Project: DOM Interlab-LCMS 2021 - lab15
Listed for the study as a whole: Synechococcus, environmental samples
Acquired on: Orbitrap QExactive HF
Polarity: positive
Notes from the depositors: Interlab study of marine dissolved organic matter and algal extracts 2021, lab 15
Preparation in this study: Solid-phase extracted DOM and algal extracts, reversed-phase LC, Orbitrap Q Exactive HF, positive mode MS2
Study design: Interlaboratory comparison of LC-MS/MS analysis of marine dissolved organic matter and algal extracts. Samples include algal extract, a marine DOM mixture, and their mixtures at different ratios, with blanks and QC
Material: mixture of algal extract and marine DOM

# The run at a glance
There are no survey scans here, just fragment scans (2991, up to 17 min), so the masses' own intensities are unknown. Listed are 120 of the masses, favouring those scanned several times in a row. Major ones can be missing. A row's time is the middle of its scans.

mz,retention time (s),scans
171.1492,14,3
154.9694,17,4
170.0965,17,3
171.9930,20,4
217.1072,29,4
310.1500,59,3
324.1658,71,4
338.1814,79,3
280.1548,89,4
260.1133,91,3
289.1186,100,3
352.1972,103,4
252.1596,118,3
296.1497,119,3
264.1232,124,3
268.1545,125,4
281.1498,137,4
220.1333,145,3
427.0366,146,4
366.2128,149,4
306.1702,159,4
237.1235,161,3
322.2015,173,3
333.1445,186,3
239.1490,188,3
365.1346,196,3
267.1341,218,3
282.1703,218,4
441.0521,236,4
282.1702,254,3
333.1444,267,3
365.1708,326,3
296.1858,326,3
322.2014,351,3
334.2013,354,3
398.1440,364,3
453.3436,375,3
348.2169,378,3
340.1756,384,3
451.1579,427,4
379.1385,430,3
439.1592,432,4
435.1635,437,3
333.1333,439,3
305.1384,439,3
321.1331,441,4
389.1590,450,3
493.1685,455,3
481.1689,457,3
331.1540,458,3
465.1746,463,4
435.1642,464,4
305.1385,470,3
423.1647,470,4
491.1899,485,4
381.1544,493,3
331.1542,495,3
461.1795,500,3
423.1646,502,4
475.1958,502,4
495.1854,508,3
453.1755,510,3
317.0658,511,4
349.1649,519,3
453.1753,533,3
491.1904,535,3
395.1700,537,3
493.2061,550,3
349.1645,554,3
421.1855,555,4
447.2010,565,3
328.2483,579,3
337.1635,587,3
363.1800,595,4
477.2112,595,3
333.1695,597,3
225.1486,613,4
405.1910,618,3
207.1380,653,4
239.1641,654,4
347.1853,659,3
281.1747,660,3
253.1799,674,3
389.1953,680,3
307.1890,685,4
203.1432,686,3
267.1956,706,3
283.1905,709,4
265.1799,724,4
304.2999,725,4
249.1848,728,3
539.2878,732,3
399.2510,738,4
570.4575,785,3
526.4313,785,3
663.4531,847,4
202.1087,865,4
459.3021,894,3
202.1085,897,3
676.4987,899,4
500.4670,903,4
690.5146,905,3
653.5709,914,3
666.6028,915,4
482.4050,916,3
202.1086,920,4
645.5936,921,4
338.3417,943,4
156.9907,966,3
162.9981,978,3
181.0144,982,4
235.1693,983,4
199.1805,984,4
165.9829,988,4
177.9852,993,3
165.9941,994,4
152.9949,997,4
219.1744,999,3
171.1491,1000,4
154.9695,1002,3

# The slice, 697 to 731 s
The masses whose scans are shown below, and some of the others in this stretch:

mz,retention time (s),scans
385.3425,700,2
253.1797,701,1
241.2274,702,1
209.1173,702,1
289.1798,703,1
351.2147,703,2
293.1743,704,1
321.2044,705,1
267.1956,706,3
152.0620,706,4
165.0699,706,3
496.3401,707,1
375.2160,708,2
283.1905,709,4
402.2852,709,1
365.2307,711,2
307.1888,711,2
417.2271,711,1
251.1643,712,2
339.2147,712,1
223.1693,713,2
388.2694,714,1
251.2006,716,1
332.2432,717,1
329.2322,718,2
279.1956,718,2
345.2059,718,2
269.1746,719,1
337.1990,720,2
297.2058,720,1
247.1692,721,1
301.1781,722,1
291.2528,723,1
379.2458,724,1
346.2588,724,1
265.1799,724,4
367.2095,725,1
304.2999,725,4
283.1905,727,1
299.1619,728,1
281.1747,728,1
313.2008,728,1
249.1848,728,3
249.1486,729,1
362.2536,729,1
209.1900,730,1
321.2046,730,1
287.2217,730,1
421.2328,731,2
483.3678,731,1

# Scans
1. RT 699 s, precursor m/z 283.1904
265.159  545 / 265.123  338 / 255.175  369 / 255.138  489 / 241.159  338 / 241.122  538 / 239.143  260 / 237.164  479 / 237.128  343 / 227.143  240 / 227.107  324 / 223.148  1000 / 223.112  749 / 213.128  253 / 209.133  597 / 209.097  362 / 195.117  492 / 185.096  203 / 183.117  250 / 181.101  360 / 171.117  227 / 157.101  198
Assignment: Ion formula probably C16H27O4+. This spectrum alone may not be enough to confirm it.

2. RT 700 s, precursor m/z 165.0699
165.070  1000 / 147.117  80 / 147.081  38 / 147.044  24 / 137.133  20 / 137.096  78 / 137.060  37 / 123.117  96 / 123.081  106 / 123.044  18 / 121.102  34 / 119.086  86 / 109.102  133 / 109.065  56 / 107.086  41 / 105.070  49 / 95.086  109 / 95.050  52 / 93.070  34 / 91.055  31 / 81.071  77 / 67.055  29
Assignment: Fragments with one fitting formula: 91.055 C7H7+.

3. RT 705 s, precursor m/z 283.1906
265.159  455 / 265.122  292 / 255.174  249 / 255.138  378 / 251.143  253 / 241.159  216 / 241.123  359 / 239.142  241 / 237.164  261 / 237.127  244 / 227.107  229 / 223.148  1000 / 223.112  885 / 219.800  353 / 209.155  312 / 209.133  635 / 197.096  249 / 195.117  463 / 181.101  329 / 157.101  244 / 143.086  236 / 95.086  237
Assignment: Ion formula probably C16H27O4+. This spectrum alone may not be enough to confirm it.

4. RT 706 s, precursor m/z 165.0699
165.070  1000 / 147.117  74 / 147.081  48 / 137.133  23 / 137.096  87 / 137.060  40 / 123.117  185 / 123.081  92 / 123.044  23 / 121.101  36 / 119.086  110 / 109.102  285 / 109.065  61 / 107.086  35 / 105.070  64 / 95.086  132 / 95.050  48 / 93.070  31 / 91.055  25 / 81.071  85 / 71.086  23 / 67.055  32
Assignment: Ion formula probably C13H9+. Possibly formed in the source.

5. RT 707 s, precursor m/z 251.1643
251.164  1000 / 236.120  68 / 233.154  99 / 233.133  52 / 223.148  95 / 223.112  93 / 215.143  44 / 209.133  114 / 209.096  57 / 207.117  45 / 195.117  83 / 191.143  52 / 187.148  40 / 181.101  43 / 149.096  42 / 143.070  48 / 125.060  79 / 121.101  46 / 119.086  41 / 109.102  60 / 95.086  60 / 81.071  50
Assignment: The ion is C15H23O3+.
Annotated peaks: 251.164: C15H23O3+ precursor; 233.154: C15H21O2+; 215.143: C15H19O+; 191.143: C13H19O+; 187.148: C14H19+; 181.101: C14H13+; 149.096: C10H13O+; 143.070: C7H11O3+; 125.060: C7H9O2+; 121.101: C9H13+; 119.086: C9H11+; 109.102: C8H13+; 95.086: C7H11+; 81.071: C6H9+

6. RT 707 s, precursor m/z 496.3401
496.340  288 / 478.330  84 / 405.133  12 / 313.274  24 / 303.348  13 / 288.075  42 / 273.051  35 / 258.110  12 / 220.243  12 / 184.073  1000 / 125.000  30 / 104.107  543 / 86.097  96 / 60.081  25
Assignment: LPC 16:0, C24H50NO7P, [M+H]+; lysophosphatidylcholine by its class-specific fragments.
Annotated peaks: 496.340: C24H51NO7P+ precursor; 478.330: C24H49NO6P+; 184.073: C5H15NO4P+; 104.107: C5H14NO+; 86.097: C5H12N+

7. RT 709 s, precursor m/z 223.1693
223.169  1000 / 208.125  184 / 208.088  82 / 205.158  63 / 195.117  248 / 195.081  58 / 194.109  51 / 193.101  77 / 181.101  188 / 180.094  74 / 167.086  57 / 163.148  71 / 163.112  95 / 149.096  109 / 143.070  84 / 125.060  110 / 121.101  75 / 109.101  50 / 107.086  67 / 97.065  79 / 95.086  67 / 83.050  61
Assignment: Ion formula probably C14H23O2+.

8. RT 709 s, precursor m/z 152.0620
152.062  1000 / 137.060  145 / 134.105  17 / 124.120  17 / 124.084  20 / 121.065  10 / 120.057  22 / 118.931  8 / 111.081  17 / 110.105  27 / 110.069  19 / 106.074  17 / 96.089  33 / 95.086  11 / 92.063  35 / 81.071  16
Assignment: No annotation.

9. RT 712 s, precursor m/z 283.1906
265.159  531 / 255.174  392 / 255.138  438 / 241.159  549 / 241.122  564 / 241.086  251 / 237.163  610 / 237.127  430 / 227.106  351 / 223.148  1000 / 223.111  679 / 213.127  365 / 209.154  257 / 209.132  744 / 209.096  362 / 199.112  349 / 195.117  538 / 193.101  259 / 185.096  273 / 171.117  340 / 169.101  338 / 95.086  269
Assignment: Ion formula probably C16H27O4+. This ion alone may not settle the call.

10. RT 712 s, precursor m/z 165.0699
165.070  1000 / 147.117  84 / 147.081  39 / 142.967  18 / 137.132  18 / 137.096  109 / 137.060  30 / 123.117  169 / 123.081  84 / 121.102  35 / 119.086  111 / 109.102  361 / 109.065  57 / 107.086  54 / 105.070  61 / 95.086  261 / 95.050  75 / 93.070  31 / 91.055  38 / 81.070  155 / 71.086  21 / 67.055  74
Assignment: Ion formula probably C13H9+. Possibly formed in the source.

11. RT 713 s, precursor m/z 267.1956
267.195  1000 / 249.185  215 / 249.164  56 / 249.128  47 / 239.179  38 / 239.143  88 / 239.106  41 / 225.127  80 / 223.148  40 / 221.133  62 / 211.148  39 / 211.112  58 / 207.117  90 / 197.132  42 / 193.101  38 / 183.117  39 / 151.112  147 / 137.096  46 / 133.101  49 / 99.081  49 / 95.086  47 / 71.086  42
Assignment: The ion is C16H27O3+.
Annotated peaks: 267.195: C16H27O3+ precursor; 249.185: C16H25O2+; 197.132: C15H17+; 183.117: C14H15+; 151.112: C10H15O+; 137.096: C9H13O+; 133.101: C10H13+; 99.081: C6H11O+; 95.086: C7H11+; 71.086: C5H11+

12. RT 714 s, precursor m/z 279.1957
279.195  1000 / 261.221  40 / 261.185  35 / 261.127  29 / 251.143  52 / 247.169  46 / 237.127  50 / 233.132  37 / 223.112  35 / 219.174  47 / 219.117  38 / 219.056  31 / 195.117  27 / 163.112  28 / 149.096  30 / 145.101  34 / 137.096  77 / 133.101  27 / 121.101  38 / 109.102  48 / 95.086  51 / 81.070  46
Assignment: Ion formula probably C17H27O3+.
Annotated peaks: 279.195: C17H27O3+ precursor; 261.185: C17H25O2+; 247.169: C16H23O2+; 219.174: C15H23O+; 195.117: C15H15+; 163.112: C11H15O+; 149.096: C10H13O+; 145.101: C11H13+; 137.096: C9H13O+; 133.101: C10H13+; 121.101: C9H13+; 109.102: C8H13+; 95.086: C7H11+; 81.070: C6H9+

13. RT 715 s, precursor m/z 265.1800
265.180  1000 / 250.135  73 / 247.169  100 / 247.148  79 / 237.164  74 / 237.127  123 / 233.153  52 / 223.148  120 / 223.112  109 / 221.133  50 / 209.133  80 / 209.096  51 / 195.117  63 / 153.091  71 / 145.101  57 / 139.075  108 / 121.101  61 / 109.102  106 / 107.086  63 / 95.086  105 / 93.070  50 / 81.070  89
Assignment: Ion formula probably C16H25O3+. This scan alone may not settle the call.
Annotated peaks: 265.180: C16H25O3+ precursor; 247.169: C16H23O2+; 195.117: C15H15+; 153.091: C9H13O2+; 145.101: C11H13+; 139.075: C8H11O2+; 121.101: C9H13+; 109.102: C8H13+; 107.086: C8H11+; 95.086: C7H11+; 93.070: C7H9+; 81.070: C6H9+

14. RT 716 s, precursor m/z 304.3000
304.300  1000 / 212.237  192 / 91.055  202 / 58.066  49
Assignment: [M]+ of C21H38N: Benzododecinium, CCCCCCCCCCCC[N+](C)(C)Cc1ccccc1, or an isomer much like it.
Annotated peaks: 304.300: C21H38N+ precursor; 212.237: C14H30N+; 91.055: C7H7+; 58.066: C3H8N+

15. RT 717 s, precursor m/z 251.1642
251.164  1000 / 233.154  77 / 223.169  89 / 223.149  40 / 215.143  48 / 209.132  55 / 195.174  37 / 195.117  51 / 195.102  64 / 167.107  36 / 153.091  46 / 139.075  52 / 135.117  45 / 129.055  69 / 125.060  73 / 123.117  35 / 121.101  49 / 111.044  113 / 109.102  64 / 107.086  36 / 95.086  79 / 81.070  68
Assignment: The ion is C15H23O3+.
Annotated peaks: 251.164: C15H23O3+ precursor; 233.154: C15H21O2+; 223.169: C14H23O2+; 215.143: C15H19O+; 195.174: C13H23O+; 195.102: C11H15O3+; 167.107: C10H15O2+; 153.091: C9H13O2+; 139.075: C8H11O2+; 135.117: C10H15+; 129.055: C6H9O3+; 125.060: C7H9O2+; 123.117: C9H15+; 121.101: C9H13+; 111.044: C6H7O2+; 109.102: C8H13+; 107.086: C8H11+; 95.086: C7H11+; 81.070: C6H9+

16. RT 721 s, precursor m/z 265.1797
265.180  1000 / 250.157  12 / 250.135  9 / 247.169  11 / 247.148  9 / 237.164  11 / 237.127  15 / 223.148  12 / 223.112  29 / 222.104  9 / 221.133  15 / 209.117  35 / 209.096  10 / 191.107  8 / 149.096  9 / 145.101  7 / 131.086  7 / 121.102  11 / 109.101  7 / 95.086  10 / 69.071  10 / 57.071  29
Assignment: The ion is C16H25O3+.
Annotated peaks: 265.180: C16H25O3+ precursor; 250.157: C15H22O3+•; 209.117: C12H17O3+; 191.107: C12H15O2+; 149.096: C10H13O+; 145.101: C11H13+; 131.086: C10H11+; 121.102: C9H13+; 109.101: C8H13+; 95.086: C7H11+; 69.071: C5H9+; 57.071: C4H9+
Candidates for C16H24O3 [M+H]+, with the chance of each: Methyl 3,5-di-tert-butyl-4-hydroxybenzoate, COC(=O)c1cc(C(C)(C)C)c(O)c(C(C)(C)C)c1: 6%; CCC=CCC1C(=O)C=CC1CC(=O)OC(C)CC: 5%; CCC=CCC1C(=O)C=CC1CC(=O)OCCCC: 3%; something else: 86%

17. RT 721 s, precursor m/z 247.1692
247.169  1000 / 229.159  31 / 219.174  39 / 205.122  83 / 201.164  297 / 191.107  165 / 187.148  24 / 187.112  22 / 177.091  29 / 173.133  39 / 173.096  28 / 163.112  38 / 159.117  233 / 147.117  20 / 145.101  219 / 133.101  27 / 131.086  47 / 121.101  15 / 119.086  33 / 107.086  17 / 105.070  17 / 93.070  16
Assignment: The ion is C16H23O2+.
Annotated peaks: 247.169: C16H23O2+ precursor; 229.159: C16H21O+; 219.174: C15H23O+; 205.122: C13H17O2+; 201.164: C15H21+; 191.107: C12H15O2+; 187.148: C14H19+; 187.112: C13H15O+; 177.091: C11H13O2+; 173.133: C13H17+; 173.096: C12H13O+; 163.112: C11H15O+; 159.117: C12H15+; 147.117: C11H15+; 145.101: C11H13+; 133.101: C10H13+; 131.086: C10H11+; 121.101: C9H13+; 119.086: C9H11+; 107.086: C8H11+; 105.070: C8H9+; 93.070: C7H9+

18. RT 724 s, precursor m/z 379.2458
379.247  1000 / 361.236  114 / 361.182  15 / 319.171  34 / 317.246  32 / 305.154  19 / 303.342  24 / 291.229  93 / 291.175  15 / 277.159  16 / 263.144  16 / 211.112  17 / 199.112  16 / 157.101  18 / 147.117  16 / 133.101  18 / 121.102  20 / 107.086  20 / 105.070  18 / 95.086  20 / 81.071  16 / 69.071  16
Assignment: Ion formula probably C20H36NaO5+.
Annotated peaks: 379.247: C20H36NaO5+ precursor; 361.236: C20H34NaO4+; 317.246: C19H34NaO2+; 291.229: C17H32NaO2+; 199.112: C14H15O+; 157.101: C12H13+; 147.117: C11H15+; 133.101: C10H13+; 121.102: C9H13+; 107.086: C8H11+; 105.070: C8H9+; 95.086: C7H11+; 81.071: C6H9+; 69.071: C5H9+

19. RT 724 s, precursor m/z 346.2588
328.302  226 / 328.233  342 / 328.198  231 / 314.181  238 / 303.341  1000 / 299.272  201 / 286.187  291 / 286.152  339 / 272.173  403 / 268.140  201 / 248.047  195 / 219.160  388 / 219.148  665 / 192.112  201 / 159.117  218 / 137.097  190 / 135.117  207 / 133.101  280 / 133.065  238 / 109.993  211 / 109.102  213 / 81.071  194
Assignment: Fragments with one fitting formula: 137.097 C9H13O+, 133.101 C10H13+, 109.102 C8H13+, 81.071 C6H9+.

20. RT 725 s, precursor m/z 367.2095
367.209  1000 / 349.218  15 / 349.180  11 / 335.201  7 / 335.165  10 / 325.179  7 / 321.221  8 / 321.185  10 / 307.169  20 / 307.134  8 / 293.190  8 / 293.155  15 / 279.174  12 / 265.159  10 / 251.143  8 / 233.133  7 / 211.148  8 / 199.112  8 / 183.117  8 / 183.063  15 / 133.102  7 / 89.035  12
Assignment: Ion formula probably C18H32NaO6+. This spectrum alone may not be enough to confirm it.

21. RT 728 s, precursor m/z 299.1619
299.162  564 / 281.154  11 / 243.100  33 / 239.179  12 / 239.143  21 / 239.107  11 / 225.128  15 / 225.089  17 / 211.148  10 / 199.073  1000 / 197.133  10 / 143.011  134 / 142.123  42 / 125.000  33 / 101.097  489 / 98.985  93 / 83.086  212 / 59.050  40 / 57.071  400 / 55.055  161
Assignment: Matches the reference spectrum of Bis(2-butoxyethyl) hydrogen phosphate. Formula C12H27O6P, ion [M+H]+, structure CCCCOCCOP(=O)(O)OCCOCCCC. Regioisomers cannot be ruled out by MS2.
Annotated peaks: 299.162: C12H28O6P+ precursor; 243.100: C8H20O6P+; 199.073: C6H16O5P+; 143.011: C2H8O5P+; 101.097: C6H13O+; 98.985: H4O4P+; 83.086: C6H11+; 59.050: C3H7O+; 57.071: C4H9+; 55.055: C4H7+

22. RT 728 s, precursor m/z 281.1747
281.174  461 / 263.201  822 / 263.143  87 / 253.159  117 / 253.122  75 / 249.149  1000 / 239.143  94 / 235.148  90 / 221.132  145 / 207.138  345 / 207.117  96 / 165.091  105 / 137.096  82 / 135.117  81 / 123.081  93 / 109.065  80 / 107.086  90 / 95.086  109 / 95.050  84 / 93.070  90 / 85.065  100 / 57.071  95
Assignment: The ion is C16H25O4+.
Annotated peaks: 281.174: C16H25O4+ precursor; 249.149: C15H21O3+; 207.138: C13H19O2+; 165.091: C10H13O2+; 137.096: C9H13O+; 135.117: C10H15+; 123.081: C8H11O+; 109.065: C7H9O+; 107.086: C8H11+; 95.086: C7H11+; 95.050: C6H7O+; 93.070: C7H9+; 85.065: C5H9O+; 57.071: C4H9+

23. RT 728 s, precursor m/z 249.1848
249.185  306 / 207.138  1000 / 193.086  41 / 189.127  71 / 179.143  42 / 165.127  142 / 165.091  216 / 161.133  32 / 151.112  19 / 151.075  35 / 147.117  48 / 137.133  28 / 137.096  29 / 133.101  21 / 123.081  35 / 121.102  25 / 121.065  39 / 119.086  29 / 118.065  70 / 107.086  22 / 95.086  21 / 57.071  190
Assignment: The ion is C16H25O2+.
Annotated peaks: 249.185: C16H25O2+ precursor; 207.138: C13H19O2+; 189.127: C13H17O+; 179.143: C12H19O+; 165.127: C11H17O+; 165.091: C10H13O2+; 147.117: C11H15+; 57.071: C4H9+

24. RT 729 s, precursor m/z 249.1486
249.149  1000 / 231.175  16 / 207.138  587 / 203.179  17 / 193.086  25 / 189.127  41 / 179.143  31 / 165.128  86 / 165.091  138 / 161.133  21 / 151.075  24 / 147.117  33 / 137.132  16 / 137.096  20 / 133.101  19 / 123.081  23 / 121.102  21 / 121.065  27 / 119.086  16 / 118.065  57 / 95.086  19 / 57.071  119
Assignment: The ion is C15H21O3+.
Annotated peaks: 249.149: C15H21O3+ precursor; 207.138: C13H19O2+; 193.086: C11H13O3+; 189.127: C13H17O+; 179.143: C12H19O+; 165.128: C11H17O+; 165.091: C10H13O2+; 151.075: C9H11O2+; 147.117: C11H15+; 121.065: C8H9O+; 57.071: C4H9+

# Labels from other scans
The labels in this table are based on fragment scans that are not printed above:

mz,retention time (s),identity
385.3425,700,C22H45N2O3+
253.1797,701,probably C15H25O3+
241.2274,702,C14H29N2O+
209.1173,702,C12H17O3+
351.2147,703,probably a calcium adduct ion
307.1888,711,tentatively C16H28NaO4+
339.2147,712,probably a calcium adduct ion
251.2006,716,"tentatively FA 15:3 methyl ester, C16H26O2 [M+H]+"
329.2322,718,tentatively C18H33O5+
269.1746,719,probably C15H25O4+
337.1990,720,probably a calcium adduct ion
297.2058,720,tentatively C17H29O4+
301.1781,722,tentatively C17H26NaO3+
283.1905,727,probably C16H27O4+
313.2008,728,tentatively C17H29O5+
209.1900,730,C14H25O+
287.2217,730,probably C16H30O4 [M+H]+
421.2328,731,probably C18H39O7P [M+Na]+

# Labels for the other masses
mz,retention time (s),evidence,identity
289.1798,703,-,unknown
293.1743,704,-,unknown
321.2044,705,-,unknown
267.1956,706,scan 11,C16H27O3+
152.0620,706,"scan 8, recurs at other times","unknown (perhaps background, or a peak's tail)"
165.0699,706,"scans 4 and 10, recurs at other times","tentatively C13H9+ (perhaps background, or a peak's tail)"
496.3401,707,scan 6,"LPC 16:0, C24H50NO7P [M+H]+"
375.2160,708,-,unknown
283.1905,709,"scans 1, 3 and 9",tentatively C16H27O4+
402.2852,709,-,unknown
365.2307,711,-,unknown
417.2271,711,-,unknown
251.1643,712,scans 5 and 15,C15H23O3+
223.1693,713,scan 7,tentatively C14H23O2+
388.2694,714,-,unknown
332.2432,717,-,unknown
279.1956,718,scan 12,tentatively C17H27O3+
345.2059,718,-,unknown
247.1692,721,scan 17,C16H23O2+
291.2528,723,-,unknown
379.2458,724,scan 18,tentatively C20H36NaO5+
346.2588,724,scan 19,unknown
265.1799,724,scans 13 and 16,tentatively C16H25O3+
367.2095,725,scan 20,tentatively C18H32NaO6+
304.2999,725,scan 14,"Benzododecinium or an isomer, C21H38N [M]+, usually a lab contaminant"
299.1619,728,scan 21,"putatively Bis(2-butoxyethyl) hydrogen phosphate, C12H27O6P [M+H]+, usually a lab contaminant"
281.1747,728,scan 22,C16H25O4+
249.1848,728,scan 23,C16H25O2+
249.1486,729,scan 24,C15H21O3+
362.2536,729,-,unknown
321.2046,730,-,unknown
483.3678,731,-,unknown